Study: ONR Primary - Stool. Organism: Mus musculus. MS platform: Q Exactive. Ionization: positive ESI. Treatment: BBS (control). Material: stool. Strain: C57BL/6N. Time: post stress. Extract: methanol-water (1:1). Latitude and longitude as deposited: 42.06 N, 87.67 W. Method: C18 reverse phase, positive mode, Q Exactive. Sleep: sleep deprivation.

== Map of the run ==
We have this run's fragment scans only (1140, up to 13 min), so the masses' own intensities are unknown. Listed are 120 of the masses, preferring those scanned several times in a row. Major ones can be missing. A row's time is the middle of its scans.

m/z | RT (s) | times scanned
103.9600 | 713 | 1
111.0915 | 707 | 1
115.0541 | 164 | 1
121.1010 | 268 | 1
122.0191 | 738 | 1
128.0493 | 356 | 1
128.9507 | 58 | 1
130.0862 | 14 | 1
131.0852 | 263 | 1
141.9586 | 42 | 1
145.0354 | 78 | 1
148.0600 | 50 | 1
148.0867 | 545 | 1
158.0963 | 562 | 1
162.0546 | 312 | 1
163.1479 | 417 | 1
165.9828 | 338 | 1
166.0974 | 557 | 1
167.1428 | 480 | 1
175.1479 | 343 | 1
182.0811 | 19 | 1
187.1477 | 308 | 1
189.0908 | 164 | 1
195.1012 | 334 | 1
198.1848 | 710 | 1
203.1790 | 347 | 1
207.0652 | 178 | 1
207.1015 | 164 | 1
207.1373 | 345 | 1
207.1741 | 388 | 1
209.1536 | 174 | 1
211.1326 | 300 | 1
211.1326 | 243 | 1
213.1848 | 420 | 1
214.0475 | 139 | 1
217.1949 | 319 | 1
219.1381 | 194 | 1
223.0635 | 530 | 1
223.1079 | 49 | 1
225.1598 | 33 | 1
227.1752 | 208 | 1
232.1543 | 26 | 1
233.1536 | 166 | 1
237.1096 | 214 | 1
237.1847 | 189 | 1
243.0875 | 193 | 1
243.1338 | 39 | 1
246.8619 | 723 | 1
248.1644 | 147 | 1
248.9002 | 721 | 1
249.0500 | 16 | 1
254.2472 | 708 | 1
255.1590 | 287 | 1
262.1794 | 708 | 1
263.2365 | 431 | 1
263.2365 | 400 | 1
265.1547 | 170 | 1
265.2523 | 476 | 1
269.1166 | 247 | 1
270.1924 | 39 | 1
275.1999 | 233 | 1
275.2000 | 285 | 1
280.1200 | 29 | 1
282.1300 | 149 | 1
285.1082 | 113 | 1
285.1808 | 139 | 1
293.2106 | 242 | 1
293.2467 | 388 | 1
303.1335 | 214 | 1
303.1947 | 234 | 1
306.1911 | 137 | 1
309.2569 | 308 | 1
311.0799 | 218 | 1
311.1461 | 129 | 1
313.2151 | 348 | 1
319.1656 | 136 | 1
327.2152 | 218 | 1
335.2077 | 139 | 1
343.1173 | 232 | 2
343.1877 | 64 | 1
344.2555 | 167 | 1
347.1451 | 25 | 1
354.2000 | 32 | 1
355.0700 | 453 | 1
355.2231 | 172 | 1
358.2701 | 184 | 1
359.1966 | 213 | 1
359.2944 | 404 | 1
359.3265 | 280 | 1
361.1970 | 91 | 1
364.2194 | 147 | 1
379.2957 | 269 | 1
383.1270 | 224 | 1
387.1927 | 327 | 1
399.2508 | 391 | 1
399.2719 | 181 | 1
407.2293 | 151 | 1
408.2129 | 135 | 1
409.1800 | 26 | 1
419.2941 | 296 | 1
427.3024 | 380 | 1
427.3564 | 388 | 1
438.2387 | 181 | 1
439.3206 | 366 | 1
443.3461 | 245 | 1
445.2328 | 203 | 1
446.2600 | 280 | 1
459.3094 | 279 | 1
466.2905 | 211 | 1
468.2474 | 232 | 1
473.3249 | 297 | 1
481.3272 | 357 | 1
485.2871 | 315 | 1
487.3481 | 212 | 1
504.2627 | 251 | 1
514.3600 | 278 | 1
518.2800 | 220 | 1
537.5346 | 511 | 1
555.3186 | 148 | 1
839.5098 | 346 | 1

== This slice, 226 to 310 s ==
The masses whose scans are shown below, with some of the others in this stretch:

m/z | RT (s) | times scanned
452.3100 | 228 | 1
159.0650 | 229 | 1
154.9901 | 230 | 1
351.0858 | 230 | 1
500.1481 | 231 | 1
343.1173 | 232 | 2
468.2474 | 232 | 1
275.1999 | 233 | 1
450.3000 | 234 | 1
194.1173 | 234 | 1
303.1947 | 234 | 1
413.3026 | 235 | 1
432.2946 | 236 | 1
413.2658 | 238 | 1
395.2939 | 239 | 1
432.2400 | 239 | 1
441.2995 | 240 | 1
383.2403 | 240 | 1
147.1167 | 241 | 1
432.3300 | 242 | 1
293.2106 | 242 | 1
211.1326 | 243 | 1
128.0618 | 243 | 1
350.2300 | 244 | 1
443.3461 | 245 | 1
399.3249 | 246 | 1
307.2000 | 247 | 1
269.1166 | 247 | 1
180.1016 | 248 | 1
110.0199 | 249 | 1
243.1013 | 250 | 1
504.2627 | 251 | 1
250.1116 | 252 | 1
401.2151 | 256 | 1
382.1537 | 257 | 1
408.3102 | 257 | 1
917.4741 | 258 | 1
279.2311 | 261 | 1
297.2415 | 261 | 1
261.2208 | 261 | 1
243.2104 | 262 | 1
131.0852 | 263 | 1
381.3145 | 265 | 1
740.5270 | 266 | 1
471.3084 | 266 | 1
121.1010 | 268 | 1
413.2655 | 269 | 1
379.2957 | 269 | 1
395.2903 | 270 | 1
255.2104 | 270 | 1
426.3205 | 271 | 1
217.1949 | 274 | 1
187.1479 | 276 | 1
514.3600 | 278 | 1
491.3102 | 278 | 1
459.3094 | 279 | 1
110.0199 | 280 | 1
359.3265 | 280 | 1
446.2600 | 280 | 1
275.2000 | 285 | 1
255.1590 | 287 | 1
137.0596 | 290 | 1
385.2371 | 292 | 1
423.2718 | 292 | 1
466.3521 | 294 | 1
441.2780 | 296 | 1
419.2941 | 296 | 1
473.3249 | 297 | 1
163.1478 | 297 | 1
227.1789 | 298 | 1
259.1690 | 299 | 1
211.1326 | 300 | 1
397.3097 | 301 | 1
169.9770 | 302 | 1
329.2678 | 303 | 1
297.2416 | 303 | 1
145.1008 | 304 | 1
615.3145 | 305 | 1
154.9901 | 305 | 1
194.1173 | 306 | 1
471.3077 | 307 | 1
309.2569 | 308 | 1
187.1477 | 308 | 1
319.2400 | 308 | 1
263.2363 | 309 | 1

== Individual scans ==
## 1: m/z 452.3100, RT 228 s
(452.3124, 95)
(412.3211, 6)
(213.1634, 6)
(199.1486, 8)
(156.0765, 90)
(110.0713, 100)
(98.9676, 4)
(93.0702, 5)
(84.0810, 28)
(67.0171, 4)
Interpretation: Low-mass fragments fit 156.0765 C6H10N3O2+, 93.0702 C7H9+, 84.0810 C5H10N+. Commonly read as 84.0810 (lysine or pipecolate immonium), though other structures fit. Tentative formulas, best first: C24H42N3O5+ 0.23. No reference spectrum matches.

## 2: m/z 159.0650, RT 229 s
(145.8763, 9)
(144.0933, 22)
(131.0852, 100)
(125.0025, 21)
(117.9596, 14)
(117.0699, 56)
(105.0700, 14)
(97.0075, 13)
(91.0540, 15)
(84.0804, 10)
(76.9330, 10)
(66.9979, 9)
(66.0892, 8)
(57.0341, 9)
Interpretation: Low-mass fragments fit 105.0700 C8H9+, 91.0540 C7H7+, 57.0341 C3H5O+. No formula scored well. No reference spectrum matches.

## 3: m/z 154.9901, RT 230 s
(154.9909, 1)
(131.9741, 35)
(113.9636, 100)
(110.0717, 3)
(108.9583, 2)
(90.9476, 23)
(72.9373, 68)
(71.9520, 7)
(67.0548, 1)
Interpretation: Reads as inorganic or metal-containing ion. Confidence 0.80.

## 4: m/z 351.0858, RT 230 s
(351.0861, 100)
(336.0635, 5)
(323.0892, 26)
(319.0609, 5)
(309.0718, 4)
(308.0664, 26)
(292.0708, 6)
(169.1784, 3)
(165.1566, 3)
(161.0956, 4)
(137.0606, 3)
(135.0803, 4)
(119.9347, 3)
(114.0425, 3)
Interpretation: Tentative composition C20H15O6+. This scan alone may not settle the call.

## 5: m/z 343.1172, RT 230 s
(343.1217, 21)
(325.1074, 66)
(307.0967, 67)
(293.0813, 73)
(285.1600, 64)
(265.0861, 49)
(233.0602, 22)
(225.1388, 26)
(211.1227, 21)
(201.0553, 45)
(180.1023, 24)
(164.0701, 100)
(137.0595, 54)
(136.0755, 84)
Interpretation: Mass differences fit H2O to 325.1074, 2 H2O to 307.0967. No formula scored well. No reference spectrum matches.

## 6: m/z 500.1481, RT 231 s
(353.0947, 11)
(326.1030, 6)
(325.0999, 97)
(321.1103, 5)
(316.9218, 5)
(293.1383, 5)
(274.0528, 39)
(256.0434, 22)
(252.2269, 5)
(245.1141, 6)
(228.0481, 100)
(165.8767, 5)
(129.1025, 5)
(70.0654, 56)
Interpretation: Low-mass fragments fit 129.1025 C6H13N2O+, 70.0654 C4H8N+. Commonly read as 70.0654 (proline immonium), though other structures fit. Tentative formulas, best first: C24H26N3O7S+ 0.17. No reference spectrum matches.

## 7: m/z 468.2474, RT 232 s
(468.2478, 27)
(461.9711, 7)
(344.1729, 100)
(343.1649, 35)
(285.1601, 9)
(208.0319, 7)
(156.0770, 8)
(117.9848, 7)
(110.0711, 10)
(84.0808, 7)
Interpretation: Low-mass fragments fit 110.0711 C5H8N3+, 84.0808 C5H10N+. No formula scored well. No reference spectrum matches.

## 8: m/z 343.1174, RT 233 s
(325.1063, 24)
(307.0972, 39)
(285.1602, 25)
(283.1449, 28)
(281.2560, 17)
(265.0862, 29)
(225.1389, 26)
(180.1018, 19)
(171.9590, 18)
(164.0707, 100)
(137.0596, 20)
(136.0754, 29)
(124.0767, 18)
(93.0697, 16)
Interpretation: Tentative composition C19H19O6+.

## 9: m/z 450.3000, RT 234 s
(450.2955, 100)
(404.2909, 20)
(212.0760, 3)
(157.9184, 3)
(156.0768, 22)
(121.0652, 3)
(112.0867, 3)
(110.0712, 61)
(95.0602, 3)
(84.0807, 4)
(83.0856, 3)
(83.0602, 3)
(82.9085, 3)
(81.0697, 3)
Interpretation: Low-mass fragments fit 110.0712 C5H8N3+, 95.0602 C5H7N2+, 84.0807 C5H10N+, 83.0856 C6H11+, 81.0697 C6H9+. Commonly read as 110.0712 (histidine immonium), though other structures fit. No formula scored well. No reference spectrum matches.

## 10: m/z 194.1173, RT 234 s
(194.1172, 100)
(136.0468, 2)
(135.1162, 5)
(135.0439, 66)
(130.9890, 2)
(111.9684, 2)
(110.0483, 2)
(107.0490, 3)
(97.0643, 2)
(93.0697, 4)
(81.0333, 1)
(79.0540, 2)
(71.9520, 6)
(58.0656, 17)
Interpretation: [M]+ of C11H16NO2; a weak lead is (4-carboxyphenyl)methyl-trimethylazanium, C[N+](C)(C)Cc1ccc(C(=O)O)cc1 or something close to it. Confidence 0.52.
Peaks:
  194.1172 C11H16NO2+ precursor
  135.1162 C10H15+ loss of CHNO2
  135.0439 C8H7O2+ loss of C3H9N
  107.0490 C7H7O+ loss of C4H9NO
  93.0697 C7H9+
  58.0656 C3H8N+
Possible structures for C11H16NO2 [M]+ (probability):
  (4-carboxyphenyl)methyl-trimethylazanium, C[N+](C)(C)Cc1ccc(C(=O)O)cc1 0.49
  (3-carboxyphenyl)methyl-trimethylazanium, C[N+](C)(C)Cc1cccc(C(=O)O)c1 0.06
  something else 0.45

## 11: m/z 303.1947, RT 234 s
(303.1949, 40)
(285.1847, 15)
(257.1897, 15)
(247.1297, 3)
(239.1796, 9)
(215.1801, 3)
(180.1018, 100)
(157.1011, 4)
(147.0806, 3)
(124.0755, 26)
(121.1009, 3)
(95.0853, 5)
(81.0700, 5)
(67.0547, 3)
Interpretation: Composition C19H27O3+; not identified further. This scan alone may not settle the call. Much of the strong signal is not assigned to this ion.

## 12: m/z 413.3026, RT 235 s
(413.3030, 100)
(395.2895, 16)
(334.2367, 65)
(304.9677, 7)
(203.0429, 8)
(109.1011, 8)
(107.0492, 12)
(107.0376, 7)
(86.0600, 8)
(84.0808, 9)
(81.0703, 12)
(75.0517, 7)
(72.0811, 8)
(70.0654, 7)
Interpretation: Low-mass fragments fit 109.1011 C8H13+, 107.0492 C7H7O+, 86.0600 C4H8NO+, 84.0808 C5H10N+, 81.0703 C6H9+, 72.0811 C4H10N+, 70.0654 C4H8N+. No formula scored well. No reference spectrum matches.

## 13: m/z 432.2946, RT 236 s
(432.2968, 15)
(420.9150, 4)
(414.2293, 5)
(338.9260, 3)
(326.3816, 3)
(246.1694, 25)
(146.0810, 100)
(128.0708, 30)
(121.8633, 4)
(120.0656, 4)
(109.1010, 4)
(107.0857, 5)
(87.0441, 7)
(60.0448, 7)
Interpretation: Tentative composition C22H42NO7+. This scan alone may not settle the call. Confidence 0.74.
Peaks:
  432.2968 C22H42NO7+ precursor
  246.1694 C12H24NO4+
  146.0810 C6H12NO3+
  128.0708 C6H10NO2+
  109.1010 C8H13+
  107.0857 C8H11+
  87.0441 C4H7O2+
  60.0448 C2H6NO+

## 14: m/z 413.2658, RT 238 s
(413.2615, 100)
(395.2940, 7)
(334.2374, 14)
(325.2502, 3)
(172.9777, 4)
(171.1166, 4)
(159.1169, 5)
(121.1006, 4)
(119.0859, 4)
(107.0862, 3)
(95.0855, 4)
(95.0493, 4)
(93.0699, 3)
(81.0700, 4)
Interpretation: Low-mass fragments fit 171.1166 C13H15+, 159.1169 C12H15+, 121.1006 C9H13+, 119.0859 C9H11+, 107.0862 C8H11+, 95.0855 C7H11+, 95.0493 C6H7O+, 93.0699 C7H9+, 81.0700 C6H9+. No formula scored well. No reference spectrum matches.

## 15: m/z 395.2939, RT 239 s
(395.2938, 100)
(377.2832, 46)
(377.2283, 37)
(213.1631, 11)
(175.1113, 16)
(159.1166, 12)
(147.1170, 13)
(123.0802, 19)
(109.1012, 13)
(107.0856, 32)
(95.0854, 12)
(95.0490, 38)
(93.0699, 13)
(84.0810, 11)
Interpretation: Mass differences fit H2O to 377.2832. Low-mass fragments fit 159.1166 C12H15+, 147.1170 C11H15+, 109.1012 C8H13+, 107.0856 C8H11+, 95.0854 C7H11+, 95.0490 C6H7O+, 93.0699 C7H9+, 84.0810 C5H10N+. Commonly read as 84.0810 (lysine or pipecolate immonium), though other structures fit. No formula scored well. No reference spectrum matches.

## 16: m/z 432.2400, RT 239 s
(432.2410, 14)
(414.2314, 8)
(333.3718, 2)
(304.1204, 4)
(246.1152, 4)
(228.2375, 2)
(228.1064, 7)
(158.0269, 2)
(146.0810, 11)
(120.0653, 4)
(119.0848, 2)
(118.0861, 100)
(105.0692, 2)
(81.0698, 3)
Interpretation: Tentative formulas, best first: C21H38NO6S+ 0.50. Top candidate: [M+H]+ of C21H37NO6S. If C21H38NO6S+: assigned product ions: 414.2314 C21H36NO5S+, 246.1152 C11H20NO3S+, 146.0810 C6H12NO3+, 120.0653 C4H10NO3+, 118.0861 C5H12NO2+. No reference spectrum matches.

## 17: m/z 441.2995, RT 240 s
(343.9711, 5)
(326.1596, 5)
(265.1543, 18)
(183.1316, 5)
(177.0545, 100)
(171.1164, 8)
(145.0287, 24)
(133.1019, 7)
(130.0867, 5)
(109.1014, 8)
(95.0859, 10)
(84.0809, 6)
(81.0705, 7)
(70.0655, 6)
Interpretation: Composition C28H41O4+; not identified further. This scan alone may not settle the call. Confidence 0.95.
Peaks:
  177.0545 C10H9O3+
  171.1164 C13H15+
  145.0287 C9H5O2+
  133.1019 C10H13+
  109.1014 C8H13+
  95.0859 C7H11+
  81.0705 C6H9+

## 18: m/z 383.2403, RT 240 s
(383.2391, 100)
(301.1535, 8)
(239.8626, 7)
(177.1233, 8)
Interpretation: Tentative composition C19H36NaO6+. This scan alone may not settle the call.

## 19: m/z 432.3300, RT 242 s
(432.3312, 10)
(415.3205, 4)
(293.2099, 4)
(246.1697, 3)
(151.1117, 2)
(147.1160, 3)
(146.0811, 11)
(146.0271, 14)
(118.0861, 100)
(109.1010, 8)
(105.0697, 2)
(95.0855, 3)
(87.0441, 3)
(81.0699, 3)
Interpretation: Low-mass fragments fit 146.0811 C6H12NO3+, 118.0861 C5H12NO2+, 109.1010 C8H13+. Tentative formulas, best first: C23H46NO6+ 0.21. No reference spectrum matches.

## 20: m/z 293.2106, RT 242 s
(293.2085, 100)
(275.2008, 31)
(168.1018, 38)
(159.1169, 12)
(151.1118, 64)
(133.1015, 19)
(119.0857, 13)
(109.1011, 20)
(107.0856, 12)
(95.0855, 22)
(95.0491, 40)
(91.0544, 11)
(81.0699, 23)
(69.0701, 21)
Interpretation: Mass differences fit H2O to 275.2008. Low-mass fragments fit 159.1169 C12H15+, 151.1118 C10H15O+, 133.1015 C10H13+, 119.0857 C9H11+, 109.1011 C8H13+, 107.0856 C8H11+, 95.0855 C7H11+, 95.0491 C6H7O+, 91.0544 C7H7+, 81.0699 C6H9+, 69.0701 C5H9+. Commonly read as 91.0544 (benzyl or tropylium), though other structures fit. No formula scored well. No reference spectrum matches.

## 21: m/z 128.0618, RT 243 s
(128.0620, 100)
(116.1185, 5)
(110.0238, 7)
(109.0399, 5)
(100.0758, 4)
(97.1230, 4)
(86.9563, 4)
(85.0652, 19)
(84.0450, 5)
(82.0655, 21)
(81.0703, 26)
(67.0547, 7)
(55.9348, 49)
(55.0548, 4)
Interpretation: Reads as inorganic or metal-containing ion. This scan alone may not settle the call. Confidence 0.78.

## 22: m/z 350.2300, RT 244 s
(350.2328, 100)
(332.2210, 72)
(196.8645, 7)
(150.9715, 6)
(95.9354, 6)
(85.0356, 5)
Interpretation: Tentative formulas, best first: C18H33NNaO4+ 0.14. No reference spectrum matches.

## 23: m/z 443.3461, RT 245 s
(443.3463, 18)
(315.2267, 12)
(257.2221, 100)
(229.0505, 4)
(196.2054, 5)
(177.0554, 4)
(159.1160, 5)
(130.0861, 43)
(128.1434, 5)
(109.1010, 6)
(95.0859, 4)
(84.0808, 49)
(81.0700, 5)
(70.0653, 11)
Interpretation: Tentative composition C24H47N2O5+. This scan alone may not settle the call. Confidence 0.65.
Peaks:
  443.3463 C24H47N2O5+ precursor
  315.2267 C16H31N2O4+
  257.2221 C14H29N2O2+
  196.2054 C13H26N+
  177.0554 C10H9O3+
  159.1160 C12H15+
  130.0861 C6H12NO2+
  128.1434 C8H18N+
  109.1010 C8H13+
  95.0859 C7H11+
  84.0808 C5H10N+
  81.0700 C6H9+
  70.0653 C4H8N+

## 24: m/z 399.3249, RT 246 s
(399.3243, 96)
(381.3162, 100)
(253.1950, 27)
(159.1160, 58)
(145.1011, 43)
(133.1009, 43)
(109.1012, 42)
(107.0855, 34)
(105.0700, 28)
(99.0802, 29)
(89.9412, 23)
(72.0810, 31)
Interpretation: Tentatively Secalciferol, C=C1CCC(O)CC1=CC=C1CCCC2(C)C1CCC2C(C)CCC(O)C(C)(C)O (C27H44O3, [M+H-H2O]+). Confidence 0.51. Class: Steroids and steroid derivatives.
Peaks:
  399.3243 C27H43O2+ precursor
  381.3162 C27H41O+ loss of H2O
  253.1950 C19H25+
  159.1160 C12H15+
  145.1011 C11H13+
  133.1009 C10H13+
  109.1012 C8H13+
  107.0855 C8H11+
  105.0700 C8H9+
  99.0802 C6H11O+
Possible structures for C27H44O3 [M+H-H2O]+ (probability):
  Secalciferol, C=C1CCC(O)CC1=CC=C1CCCC2(C)C1CCC2C(C)CCC(O)C(C)(C)O 0.51
  something else 0.49

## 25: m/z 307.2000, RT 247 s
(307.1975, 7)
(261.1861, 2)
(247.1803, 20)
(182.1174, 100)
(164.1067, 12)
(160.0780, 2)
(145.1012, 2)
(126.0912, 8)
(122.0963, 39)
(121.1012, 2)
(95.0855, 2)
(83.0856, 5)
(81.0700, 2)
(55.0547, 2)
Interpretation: Tentative composition C17H27N2O3+. Confidence 0.51.
Peaks:
  247.1803 C15H23N2O+ loss of C2H4O2
  182.1174 C10H16NO2+
  164.1067 C10H14NO+
  126.0912 C7H12NO+
  122.0963 C8H12N+
  83.0856 C6H11+

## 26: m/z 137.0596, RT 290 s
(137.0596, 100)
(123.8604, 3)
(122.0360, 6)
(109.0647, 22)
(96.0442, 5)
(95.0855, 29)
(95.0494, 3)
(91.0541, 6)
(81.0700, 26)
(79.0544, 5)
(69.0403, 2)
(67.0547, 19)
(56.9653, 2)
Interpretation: Composition C8H9O2+; not identified further. Confidence 1.00.
Peaks:
  137.0596 C8H9O2+ precursor
  122.0360 C7H6O2+•
  109.0647 C7H9O+ loss of CO
  95.0494 C6H7O+ loss of C2H2O
  91.0541 C7H7+ loss of CH2O2
  81.0700 C6H9+ loss of C2O2
  79.0544 C6H7+ loss of C2H2O2
  67.0547 C5H7+ loss of C3H2O2

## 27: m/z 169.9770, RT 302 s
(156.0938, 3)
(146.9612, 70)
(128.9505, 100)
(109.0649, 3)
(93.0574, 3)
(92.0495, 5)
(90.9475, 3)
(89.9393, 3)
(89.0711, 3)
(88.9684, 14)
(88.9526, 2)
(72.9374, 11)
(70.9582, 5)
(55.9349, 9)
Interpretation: Reads as inorganic or metal-containing ion. Confidence 0.80.

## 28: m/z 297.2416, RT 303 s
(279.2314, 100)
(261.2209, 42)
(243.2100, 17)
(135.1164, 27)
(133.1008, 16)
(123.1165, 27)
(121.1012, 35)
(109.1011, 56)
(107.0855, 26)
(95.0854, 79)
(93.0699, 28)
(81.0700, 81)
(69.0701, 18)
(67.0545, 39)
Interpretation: A weak lead: FA 18:1;O2, C18H34O4, [M+H-H2O]+. Confidence 0.55.
Peaks:
  279.2314 C18H31O2+ loss of H2O
  261.2209 C18H29O+ loss of 2 H2O
  243.2100 C18H27+ loss of 3 H2O
  135.1164 C10H15+
  133.1008 C10H13+
  123.1165 C9H15+
  121.1012 C9H13+
  109.1011 C8H13+
  107.0855 C8H11+
  95.0854 C7H11+
  93.0699 C7H9+
  81.0700 C6H9+
  69.0701 C5H9+
  67.0545 C5H7+

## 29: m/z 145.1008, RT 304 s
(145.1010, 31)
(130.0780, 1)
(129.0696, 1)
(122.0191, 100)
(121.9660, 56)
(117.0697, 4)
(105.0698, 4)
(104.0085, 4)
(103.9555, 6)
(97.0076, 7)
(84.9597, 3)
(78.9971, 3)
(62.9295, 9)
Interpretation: Composition C11H13+; not identified further. This scan alone may not settle the call. Much of the strong signal is not assigned to this ion.

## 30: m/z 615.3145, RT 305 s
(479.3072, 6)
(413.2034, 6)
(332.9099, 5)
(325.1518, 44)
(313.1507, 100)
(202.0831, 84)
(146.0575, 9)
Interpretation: Likely Urobilinogen, CCC1=C(C)C(Cc2[nH]c(Cc3[nH]c(CC4NC(=O)C(C)=C4CC)c(C)c3CCC(=O)O)c(CCC(=O)O)c2C)NC1=O (C33H44N4O6, [M+Na]+). Confidence 0.73. Class: Tetrapyrroles and derivatives.
Peaks:
  413.2034 C21H30N2NaO5+
  146.0575 C7H9NNaO+
Possible structures for C33H44N4O6 [M+Na]+ (probability):
  Urobilinogen, CCC1=C(C)C(Cc2[nH]c(Cc3[nH]c(CC4NC(=O)C(C)=C4CC)c(C)c3CCC(=O)O)c(CCC(=O)O)c2C)NC1=O 0.73
  CCC1=C(C)C(Cc2[nH]c(Cc3[nH]c(CC4NC(=O)C(CC)=C4C)c(C)c3CCC(=O)O)c(CCC(=O)O)c2C)NC1=O 0.08
  something else 0.19

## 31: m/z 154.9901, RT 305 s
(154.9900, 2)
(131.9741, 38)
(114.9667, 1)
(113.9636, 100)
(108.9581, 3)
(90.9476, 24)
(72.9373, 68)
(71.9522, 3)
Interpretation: Reads as inorganic or metal-containing ion. Confidence 0.80.

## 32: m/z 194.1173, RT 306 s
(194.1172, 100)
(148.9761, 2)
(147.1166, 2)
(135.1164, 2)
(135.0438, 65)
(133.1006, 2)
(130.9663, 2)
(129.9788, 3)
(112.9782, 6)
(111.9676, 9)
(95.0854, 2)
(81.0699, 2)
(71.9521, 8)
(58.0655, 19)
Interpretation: [M]+ of C11H16NO2; a weak lead is (4-carboxyphenyl)methyl-trimethylazanium, C[N+](C)(C)Cc1ccc(C(=O)O)cc1 or something close to it. Confidence 0.52.
Peaks:
  194.1172 C11H16NO2+ precursor
  135.0438 C8H7O2+ loss of C3H9N
  58.0655 C3H8N+
Possible structures for C11H16NO2 [M]+ (probability):
  (4-carboxyphenyl)methyl-trimethylazanium, C[N+](C)(C)Cc1ccc(C(=O)O)cc1 0.49
  (3-carboxyphenyl)methyl-trimethylazanium, C[N+](C)(C)Cc1cccc(C(=O)O)c1 0.06
  something else 0.45

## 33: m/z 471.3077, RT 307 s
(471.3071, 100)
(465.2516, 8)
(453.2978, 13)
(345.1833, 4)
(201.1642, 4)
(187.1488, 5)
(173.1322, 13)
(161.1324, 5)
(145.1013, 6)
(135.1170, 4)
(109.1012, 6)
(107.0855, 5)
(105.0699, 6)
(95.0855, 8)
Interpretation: Mass differences fit H2O to 453.2978. Tentative formulas, best first: C29H43O5+ 0.82. If C29H43O5+: assigned product ions: 453.2978 C29H41O4+, 201.1642 C15H21+, 187.1488 C14H19+, 173.1322 C13H17+, 161.1324 C12H17+, 145.1013 C11H13+, 135.1170 C10H15+, 109.1012 C8H13+, 107.0855 C8H11+, 105.0699 C8H9+, 95.0855 C7H11+. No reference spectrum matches.

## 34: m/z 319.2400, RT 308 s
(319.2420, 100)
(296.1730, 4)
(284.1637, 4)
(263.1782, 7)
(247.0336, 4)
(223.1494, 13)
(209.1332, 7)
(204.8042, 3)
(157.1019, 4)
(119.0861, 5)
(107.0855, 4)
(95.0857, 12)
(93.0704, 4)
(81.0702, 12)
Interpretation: Tentative composition C24H31+. Another ion of the same compound would help confirm this. Confidence 0.72.
Peaks:
  319.2420 C24H31+ precursor
  263.1782 C20H23+ loss of C4H8
  209.1332 C16H17+
  157.1019 C12H13+
  119.0861 C9H11+
  107.0855 C8H11+
  95.0857 C7H11+
  93.0704 C7H9+
  81.0702 C6H9+

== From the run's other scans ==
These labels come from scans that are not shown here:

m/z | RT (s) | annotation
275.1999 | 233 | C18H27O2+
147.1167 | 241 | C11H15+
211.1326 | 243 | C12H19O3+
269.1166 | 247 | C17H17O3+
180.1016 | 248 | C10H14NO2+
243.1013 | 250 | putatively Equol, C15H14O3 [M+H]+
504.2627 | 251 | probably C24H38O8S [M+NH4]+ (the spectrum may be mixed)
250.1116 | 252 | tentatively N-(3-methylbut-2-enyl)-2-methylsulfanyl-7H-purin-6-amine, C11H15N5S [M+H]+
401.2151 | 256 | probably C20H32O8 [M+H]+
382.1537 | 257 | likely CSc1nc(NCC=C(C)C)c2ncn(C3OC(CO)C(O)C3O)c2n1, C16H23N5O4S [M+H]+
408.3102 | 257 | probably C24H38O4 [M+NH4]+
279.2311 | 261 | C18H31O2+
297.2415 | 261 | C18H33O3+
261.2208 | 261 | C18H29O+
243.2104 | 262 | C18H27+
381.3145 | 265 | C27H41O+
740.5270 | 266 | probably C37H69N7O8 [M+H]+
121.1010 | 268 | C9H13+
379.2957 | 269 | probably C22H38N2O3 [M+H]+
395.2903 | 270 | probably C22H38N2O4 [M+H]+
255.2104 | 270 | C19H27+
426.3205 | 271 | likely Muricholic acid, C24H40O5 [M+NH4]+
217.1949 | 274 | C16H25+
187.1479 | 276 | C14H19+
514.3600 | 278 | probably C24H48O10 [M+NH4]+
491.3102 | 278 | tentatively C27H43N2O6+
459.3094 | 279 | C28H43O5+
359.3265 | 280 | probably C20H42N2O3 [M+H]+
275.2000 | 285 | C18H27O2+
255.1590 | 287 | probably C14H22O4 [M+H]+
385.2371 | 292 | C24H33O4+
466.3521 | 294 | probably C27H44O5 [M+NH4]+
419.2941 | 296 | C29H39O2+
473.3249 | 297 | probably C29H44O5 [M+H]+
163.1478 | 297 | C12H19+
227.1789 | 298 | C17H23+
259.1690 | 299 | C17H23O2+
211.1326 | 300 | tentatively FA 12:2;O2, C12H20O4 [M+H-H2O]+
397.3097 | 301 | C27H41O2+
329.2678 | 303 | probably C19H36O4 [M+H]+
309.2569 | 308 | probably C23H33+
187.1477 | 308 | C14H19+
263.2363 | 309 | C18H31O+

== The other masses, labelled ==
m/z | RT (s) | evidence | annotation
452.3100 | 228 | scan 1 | unlabelled
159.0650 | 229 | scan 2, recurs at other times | unlabelled (perhaps background, or a peak's tail)
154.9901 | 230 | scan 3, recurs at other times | probably an inorganic or metal-containing ion (perhaps background, or a peak's tail)
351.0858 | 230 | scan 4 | tentatively C20H15O6+
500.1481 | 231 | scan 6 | unlabelled
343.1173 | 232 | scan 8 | tentatively C19H19O6+
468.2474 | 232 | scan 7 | unlabelled
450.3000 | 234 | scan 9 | unlabelled
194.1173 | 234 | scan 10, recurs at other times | tentatively (4-carboxyphenyl)methyl-trimethylazanium or an isomer, C11H16NO2 [M]+, usually a lab contaminant (perhaps background, or a peak's tail)
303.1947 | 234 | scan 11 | probably C19H27O3+ (the spectrum may be mixed)
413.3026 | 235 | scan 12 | unlabelled
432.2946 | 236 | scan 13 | tentatively C22H42NO7+
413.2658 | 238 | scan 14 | unlabelled
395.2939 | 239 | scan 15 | unlabelled
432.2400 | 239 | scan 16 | unlabelled
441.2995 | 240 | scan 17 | probably C28H41O4+
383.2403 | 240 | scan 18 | tentatively C19H36NaO6+
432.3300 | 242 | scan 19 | unlabelled
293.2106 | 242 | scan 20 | unlabelled
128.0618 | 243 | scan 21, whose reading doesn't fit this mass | unlabelled
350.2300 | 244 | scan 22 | unlabelled
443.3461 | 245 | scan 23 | tentatively C24H47N2O5+
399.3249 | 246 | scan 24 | tentatively Secalciferol, C27H44O3 [M+H-H2O]+
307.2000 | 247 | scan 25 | tentatively C17H27N2O3+
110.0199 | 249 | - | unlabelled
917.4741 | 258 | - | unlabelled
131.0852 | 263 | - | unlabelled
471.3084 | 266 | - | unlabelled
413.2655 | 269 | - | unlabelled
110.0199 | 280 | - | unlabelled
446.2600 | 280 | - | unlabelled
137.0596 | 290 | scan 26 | C8H9O2+
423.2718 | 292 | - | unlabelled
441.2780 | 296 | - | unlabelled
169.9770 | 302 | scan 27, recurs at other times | probably an inorganic or metal-containing ion (perhaps background, or a peak's tail)
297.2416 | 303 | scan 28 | tentatively FA 18:1;O2, C18H34O4 [M+H-H2O]+
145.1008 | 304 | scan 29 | probably C11H13+ (the spectrum may be mixed)
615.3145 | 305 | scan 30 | likely Urobilinogen, C33H44N4O6 [M+Na]+
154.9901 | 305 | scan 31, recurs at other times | probably an inorganic or metal-containing ion (perhaps background, or a peak's tail)
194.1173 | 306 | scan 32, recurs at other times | tentatively (4-carboxyphenyl)methyl-trimethylazanium or an isomer, C11H16NO2 [M]+, usually a lab contaminant (perhaps background, or a peak's tail)
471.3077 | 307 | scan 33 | unlabelled
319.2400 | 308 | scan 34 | tentatively C24H31+